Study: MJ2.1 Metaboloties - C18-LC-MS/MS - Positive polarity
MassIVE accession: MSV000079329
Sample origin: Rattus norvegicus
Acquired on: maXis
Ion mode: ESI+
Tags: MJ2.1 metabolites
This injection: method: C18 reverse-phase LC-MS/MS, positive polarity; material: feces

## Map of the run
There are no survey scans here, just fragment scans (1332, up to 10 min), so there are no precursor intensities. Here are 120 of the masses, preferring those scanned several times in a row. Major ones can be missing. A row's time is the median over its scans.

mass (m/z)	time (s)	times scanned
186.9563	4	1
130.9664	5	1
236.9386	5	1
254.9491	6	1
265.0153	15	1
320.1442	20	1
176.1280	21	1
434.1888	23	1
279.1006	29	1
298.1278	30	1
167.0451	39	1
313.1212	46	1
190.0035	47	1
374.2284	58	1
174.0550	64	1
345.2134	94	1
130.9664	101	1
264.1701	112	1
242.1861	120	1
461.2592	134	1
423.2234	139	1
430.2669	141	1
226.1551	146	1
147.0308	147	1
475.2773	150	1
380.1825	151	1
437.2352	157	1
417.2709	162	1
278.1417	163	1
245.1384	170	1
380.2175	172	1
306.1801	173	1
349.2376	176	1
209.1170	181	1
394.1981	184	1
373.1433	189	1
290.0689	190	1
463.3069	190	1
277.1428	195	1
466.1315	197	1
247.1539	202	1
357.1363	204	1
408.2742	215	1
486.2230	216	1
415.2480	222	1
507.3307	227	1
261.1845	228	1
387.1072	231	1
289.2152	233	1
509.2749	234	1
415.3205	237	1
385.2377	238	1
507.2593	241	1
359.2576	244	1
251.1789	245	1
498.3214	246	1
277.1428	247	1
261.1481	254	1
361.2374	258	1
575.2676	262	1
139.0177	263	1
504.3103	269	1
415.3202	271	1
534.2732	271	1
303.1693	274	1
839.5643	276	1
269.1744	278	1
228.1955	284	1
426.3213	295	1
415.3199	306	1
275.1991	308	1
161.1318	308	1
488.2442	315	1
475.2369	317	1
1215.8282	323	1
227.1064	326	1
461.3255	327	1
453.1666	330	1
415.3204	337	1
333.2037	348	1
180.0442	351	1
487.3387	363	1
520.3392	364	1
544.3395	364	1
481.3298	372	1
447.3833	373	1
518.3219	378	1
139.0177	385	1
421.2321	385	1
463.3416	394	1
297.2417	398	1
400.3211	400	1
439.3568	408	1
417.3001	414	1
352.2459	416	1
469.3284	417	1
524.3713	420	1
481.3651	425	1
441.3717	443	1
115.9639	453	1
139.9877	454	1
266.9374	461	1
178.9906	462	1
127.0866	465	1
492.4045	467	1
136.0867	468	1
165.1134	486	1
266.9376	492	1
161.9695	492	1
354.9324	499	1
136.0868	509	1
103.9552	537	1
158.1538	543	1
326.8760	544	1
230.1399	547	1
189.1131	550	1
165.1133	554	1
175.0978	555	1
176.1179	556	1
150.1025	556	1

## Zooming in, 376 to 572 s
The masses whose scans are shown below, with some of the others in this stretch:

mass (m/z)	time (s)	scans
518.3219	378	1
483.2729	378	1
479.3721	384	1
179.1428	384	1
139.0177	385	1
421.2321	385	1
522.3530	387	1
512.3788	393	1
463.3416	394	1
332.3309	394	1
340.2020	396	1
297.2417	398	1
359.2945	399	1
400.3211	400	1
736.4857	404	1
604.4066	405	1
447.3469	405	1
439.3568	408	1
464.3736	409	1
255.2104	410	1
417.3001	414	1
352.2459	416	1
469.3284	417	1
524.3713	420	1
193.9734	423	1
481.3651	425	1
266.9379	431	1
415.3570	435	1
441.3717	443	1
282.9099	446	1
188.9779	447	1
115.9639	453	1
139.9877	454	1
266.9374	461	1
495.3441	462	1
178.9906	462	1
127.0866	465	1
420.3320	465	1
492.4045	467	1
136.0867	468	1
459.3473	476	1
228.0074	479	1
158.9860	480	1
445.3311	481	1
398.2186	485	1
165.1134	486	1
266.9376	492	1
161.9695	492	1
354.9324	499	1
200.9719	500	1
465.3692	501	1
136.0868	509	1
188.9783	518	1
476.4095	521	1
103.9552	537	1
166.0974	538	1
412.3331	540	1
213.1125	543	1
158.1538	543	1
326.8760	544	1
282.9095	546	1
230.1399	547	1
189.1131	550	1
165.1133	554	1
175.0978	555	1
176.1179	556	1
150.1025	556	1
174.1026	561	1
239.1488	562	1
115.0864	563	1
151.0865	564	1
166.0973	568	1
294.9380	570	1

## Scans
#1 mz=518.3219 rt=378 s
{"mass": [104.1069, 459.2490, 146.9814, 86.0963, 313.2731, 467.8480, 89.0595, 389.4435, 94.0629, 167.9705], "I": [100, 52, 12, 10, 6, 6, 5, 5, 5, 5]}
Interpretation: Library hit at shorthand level: LPC 16:0 | C24H50NO7P | [M+Na]+. Belongs to lysophosphatidylcholine.

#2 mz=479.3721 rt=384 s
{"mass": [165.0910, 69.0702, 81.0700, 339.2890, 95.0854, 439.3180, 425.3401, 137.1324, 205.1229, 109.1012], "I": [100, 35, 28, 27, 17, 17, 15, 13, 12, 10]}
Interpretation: C29H51O5+; most likely C29H50O5 as [M+H]+. No structure assigned.

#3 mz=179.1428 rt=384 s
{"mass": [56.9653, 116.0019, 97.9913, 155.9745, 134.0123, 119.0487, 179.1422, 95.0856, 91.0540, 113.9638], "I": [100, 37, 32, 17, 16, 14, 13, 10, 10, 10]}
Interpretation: Ion formula probably C12H19O+. The call may need more than this one scan. Much of the strong signal is not assigned to this ion.

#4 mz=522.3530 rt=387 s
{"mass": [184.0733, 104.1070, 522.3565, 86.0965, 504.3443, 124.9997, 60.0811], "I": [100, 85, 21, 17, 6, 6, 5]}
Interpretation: Level 3: LPC 18:1 | C26H52NO7P | [M+H]+. Double-bond position and branching are not determined.

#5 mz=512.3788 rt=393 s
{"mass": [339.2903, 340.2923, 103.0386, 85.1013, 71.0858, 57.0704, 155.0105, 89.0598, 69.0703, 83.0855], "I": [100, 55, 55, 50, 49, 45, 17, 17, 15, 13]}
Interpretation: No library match. No formula scored well. Low-mass fragments fit 103.0386 C4H7O3+, 89.0598 C4H9O2+, 85.1013 C6H13+, 71.0858 C5H11+, 57.0704 C4H9+. Often a marker: 89.0598 (polyethylene glycol unit); isomers are possible.

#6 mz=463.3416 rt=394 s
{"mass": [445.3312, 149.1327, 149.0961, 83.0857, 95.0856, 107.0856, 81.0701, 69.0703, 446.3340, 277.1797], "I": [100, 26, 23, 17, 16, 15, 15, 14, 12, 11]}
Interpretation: Fragments: 445.3312 C28H45O4+, 149.1327 C11H17+, 149.0961 C10H13O+, 107.0856 C8H11+, 95.0856 C7H11+, 83.0857 C6H11+. The ion is C28H47O5+.

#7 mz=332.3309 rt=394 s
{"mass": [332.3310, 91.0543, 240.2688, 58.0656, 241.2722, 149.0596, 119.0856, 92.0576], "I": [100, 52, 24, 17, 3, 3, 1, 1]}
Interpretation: The ion is C23H42N+. Likely class: Benzene and substituted derivatives.

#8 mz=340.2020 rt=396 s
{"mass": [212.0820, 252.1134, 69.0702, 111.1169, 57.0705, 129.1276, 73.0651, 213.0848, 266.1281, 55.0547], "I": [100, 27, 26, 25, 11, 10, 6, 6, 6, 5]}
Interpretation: C20H26N3O2+; most likely C20H25N3O2 as [M+H]+. No structure assigned.

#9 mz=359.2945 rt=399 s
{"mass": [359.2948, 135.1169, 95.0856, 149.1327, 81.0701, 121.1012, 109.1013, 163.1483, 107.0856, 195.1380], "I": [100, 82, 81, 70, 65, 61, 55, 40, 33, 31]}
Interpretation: The ion is C24H39O2+. Likely class: Steroids and steroid derivatives.

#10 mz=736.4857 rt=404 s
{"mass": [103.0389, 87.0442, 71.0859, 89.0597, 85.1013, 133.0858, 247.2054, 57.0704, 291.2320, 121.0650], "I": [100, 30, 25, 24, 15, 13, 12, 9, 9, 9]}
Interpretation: C37H70NO13+; most likely C37H66O13 as [M+NH4]+. No structure assigned. Likely class: Phenol ethers.
Ranked candidates for C37H66O13 [M+NH4]+:
- CCCCCCCCCc1ccc(OCCOCCOCCOCCOCCOCCOCCOCCOCCOCCOCC(=O)O)cc1: 0.45
- CCC(C)CCC(CC)c1ccc(OCCOCCOCCOCCOCCOCCOCCOCCOCCOCCOCC(=O)O)cc1: 0.07
- other: 0.48

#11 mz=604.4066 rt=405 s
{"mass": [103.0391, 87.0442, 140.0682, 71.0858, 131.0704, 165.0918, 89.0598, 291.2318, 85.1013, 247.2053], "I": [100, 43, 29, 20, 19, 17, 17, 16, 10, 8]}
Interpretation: Peaks explained: 165.0918 C10H13O2+, 131.0704 C6H11O3+, 103.0391 C4H7O3+, 89.0598 C4H9O2+, 87.0442 C4H7O2+, 71.0858 C5H11+. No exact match. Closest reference: Nonoxynol-9, CCCCCCCCCc1ccc(OCCOCCOCCOCCOCCOCCOCCOCCOCCO)cc1 ([M+NH4]+ 634.4525), shifted by -30.0470 (-C2H6). So [M+NH4]+ of C31H54O10. The link is tentative.

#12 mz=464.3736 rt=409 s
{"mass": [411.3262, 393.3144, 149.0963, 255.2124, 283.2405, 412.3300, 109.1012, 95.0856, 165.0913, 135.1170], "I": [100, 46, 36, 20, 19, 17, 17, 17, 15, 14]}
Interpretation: C28H50NO4+; most likely C28H46O4 as [M+NH4]+. No structure assigned. Likely class: Steroids and steroid derivatives.

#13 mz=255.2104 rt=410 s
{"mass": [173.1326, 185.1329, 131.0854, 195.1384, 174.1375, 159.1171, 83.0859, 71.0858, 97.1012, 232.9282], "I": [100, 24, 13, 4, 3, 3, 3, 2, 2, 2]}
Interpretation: The ion is C19H27+.

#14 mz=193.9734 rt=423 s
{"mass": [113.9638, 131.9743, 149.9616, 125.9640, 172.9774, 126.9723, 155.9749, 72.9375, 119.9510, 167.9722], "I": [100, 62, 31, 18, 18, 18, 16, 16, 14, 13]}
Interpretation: Reads as inorganic or metal-containing ion.

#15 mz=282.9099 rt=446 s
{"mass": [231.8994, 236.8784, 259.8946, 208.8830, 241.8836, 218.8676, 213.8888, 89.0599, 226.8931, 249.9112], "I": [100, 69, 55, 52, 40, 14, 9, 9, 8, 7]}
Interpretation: Reads as inorganic or metal-containing ion.

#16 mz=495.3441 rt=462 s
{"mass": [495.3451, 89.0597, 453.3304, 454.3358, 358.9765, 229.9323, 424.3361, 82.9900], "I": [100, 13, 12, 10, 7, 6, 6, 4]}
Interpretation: Ion formula probably C30H48NaO4+.

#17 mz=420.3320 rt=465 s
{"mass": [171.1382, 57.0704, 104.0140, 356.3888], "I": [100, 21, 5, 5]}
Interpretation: Tentatively Triethylene glycol bis(2-ethylhexanoate), CCCCC(CC)C(=O)OCCOCCOCCOC(=O)C(CC)CCCC or a related isomer (C22H42O6, [M+NH4]+).
Ranked candidates for C22H42O6 [M+NH4]+:
- Triethylene glycol bis(2-ethylhexanoate), CCCCC(CC)C(=O)OCCOCCOCCOC(=O)C(CC)CCCC: 0.28
- 2-[2-[2-(2-ethylhexanoyloxy)ethoxy]ethoxy]ethyl octanoate, CCCCCCCC(=O)OCCOCCOCCOC(=O)C(CC)CCCC: 0.04
- other: 0.68

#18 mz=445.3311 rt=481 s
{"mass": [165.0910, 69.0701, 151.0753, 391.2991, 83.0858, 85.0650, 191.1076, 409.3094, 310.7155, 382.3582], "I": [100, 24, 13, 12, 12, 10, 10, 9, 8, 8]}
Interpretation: Ion formula probably C28H45O4+.

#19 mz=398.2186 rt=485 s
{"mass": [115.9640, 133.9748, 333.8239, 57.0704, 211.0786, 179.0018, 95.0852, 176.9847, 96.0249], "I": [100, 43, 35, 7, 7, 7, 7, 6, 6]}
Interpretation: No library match. No formula scored well. Low-mass fragments fit 95.0852 C7H11+, 57.0704 C4H9+.

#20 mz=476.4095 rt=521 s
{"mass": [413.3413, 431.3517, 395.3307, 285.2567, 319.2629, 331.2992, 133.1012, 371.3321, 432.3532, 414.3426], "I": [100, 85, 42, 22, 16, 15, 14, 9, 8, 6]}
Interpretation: Ion formula probably C30H54NO3+.

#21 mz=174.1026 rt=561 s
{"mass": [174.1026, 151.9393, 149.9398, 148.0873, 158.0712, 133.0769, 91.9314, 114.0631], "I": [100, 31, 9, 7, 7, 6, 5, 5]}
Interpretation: Ion formula probably C10H12N3+. This scan alone may not settle the call.

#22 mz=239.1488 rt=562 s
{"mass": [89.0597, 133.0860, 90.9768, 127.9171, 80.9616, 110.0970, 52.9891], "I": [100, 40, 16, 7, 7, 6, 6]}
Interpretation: Peaks explained: 133.0860 C6H13O3+, 89.0597 C4H9O2+. Likely pentaethylene glycol, OCCOCCOCCOCCOCCO (C10H22O6, [M+H]+). Likely class: Organooxygen compounds.
Ranked candidates for C10H22O6 [M+H]+:
- pentaethylene glycol, OCCOCCOCCOCCOCCO: 0.88
- other: 0.12

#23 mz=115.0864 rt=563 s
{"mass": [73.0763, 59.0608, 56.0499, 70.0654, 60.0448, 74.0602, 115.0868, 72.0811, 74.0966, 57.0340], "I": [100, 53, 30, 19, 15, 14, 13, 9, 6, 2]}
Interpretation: Fragment formulas: 73.0763 C3H9N2+, 70.0654 C4H8N+, 59.0608 C2H7N2+, 56.0499 C3H6N+. C5H11N2O+; most likely C5H10N2O as [M+H]+. No structure assigned.
Ranked candidates for C5H10N2O [M+H]+:
- N-(1-aminopropylidene)acetamide, CCC(N)=NC(C)=O: 0.08
- N-ethanimidoyl-N-methylacetamide, CC(=N)N(C)C(C)=O: 0.05
- other: 0.87

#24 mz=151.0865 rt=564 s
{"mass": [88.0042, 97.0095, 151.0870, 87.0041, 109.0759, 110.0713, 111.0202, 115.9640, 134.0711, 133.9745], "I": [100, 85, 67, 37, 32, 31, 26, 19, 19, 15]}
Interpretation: C8H11N2O+; most likely C8H10N2O as [M+H]+. No structure assigned.

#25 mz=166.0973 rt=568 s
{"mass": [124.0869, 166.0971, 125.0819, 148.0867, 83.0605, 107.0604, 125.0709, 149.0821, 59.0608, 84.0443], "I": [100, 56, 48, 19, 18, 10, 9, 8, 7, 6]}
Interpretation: Assigned product ions: 148.0867 C8H10N3+, 125.0709 C6H9N2O+, 124.0869 C6H10N3+, 107.0604 C6H7N2+, 83.0605 C4H7N2+, 59.0608 C2H7N2+. C8H12N3O+; most likely C8H11N3O as [M+H]+. No structure assigned.
Ranked candidates for C8H11N3O [M+H]+:
- N-(2,5-dimethylpyrimidin-4-yl)acetamide, CC(=O)Nc1nc(C)ncc1C (in silico): 0.09
- CC(=O)Nc1cnc(C)nc1C (in silico): 0.04
- CC(=O)Nc1nc(C)cnc1C (in silico): 0.04
- other: 0.83

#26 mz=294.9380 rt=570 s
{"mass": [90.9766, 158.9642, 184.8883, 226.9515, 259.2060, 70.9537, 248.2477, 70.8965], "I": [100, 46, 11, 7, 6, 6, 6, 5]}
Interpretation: Reads as salt cluster ion.

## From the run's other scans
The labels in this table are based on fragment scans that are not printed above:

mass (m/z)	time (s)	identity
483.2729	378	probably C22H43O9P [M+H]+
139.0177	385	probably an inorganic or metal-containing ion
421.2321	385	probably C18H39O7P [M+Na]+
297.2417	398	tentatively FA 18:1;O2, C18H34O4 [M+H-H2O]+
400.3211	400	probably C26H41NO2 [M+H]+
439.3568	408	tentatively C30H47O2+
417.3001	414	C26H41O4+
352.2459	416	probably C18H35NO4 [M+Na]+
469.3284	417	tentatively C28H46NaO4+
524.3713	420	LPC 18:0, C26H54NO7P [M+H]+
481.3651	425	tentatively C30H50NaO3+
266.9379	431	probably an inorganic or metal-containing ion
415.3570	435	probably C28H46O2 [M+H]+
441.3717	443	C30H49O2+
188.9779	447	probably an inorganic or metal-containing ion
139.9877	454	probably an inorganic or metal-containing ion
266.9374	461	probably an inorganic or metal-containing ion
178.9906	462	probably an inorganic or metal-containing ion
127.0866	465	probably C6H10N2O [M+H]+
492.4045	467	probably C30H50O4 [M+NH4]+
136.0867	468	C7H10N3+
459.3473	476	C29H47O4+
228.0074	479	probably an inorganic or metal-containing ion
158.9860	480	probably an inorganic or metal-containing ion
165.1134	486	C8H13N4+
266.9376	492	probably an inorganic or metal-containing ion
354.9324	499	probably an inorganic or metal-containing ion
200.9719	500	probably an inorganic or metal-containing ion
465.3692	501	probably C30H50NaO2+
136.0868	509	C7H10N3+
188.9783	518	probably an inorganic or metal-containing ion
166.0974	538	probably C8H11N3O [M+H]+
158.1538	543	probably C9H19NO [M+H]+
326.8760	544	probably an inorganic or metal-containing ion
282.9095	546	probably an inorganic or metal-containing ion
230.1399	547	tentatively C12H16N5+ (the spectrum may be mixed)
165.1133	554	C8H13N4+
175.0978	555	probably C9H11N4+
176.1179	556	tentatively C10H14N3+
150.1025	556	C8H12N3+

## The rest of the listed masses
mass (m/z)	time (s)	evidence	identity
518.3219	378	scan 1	putatively LPC 16:0, C24H50NO7P [M+Na]+
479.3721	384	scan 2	probably C29H50O5 [M+H]+
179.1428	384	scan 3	tentatively C12H19O+ (the spectrum may be mixed)
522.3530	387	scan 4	LPC 18:1, C26H52NO7P [M+H]+
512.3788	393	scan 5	unknown
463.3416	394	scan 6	C28H47O5+
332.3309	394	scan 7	C23H42N+
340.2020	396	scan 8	probably C20H25N3O2 [M+H]+
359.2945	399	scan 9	C24H39O2+
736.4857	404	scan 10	probably C37H66O13 [M+NH4]+
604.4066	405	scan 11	probably C31H54O10 [M+NH4]+
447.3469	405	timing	probably [M+H]+ of the molecule that gives 464.3736 (C28H46O4)
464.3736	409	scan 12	probably C28H46O4 [M+NH4]+
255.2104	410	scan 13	C19H27+
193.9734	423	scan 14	probably an inorganic or metal-containing ion
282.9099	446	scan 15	probably an inorganic or metal-containing ion
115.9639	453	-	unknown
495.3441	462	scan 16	tentatively C30H48NaO4+
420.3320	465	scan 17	tentatively Triethylene glycol bis(2-ethylhexanoate) or an isomer, C22H42O6 [M+NH4]+, usually a lab contaminant
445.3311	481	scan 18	tentatively C28H45O4+
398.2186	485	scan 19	unknown
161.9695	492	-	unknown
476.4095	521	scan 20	tentatively C30H54NO3+
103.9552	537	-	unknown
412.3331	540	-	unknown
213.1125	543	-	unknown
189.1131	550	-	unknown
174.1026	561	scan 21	tentatively C10H12N3+
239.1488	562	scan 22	likely pentaethylene glycol, C10H22O6 [M+H]+, usually a lab contaminant
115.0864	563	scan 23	probably C5H10N2O [M+H]+
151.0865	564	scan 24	probably C8H10N2O [M+H]+
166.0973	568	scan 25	probably C8H11N3O [M+H]+
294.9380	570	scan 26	probably a salt cluster ion

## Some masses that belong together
- At 409 s, 2 masses probably come from one molecule, C28H46O4: 464.3736 [M+NH4]+ and 447.3469 [M+H]+.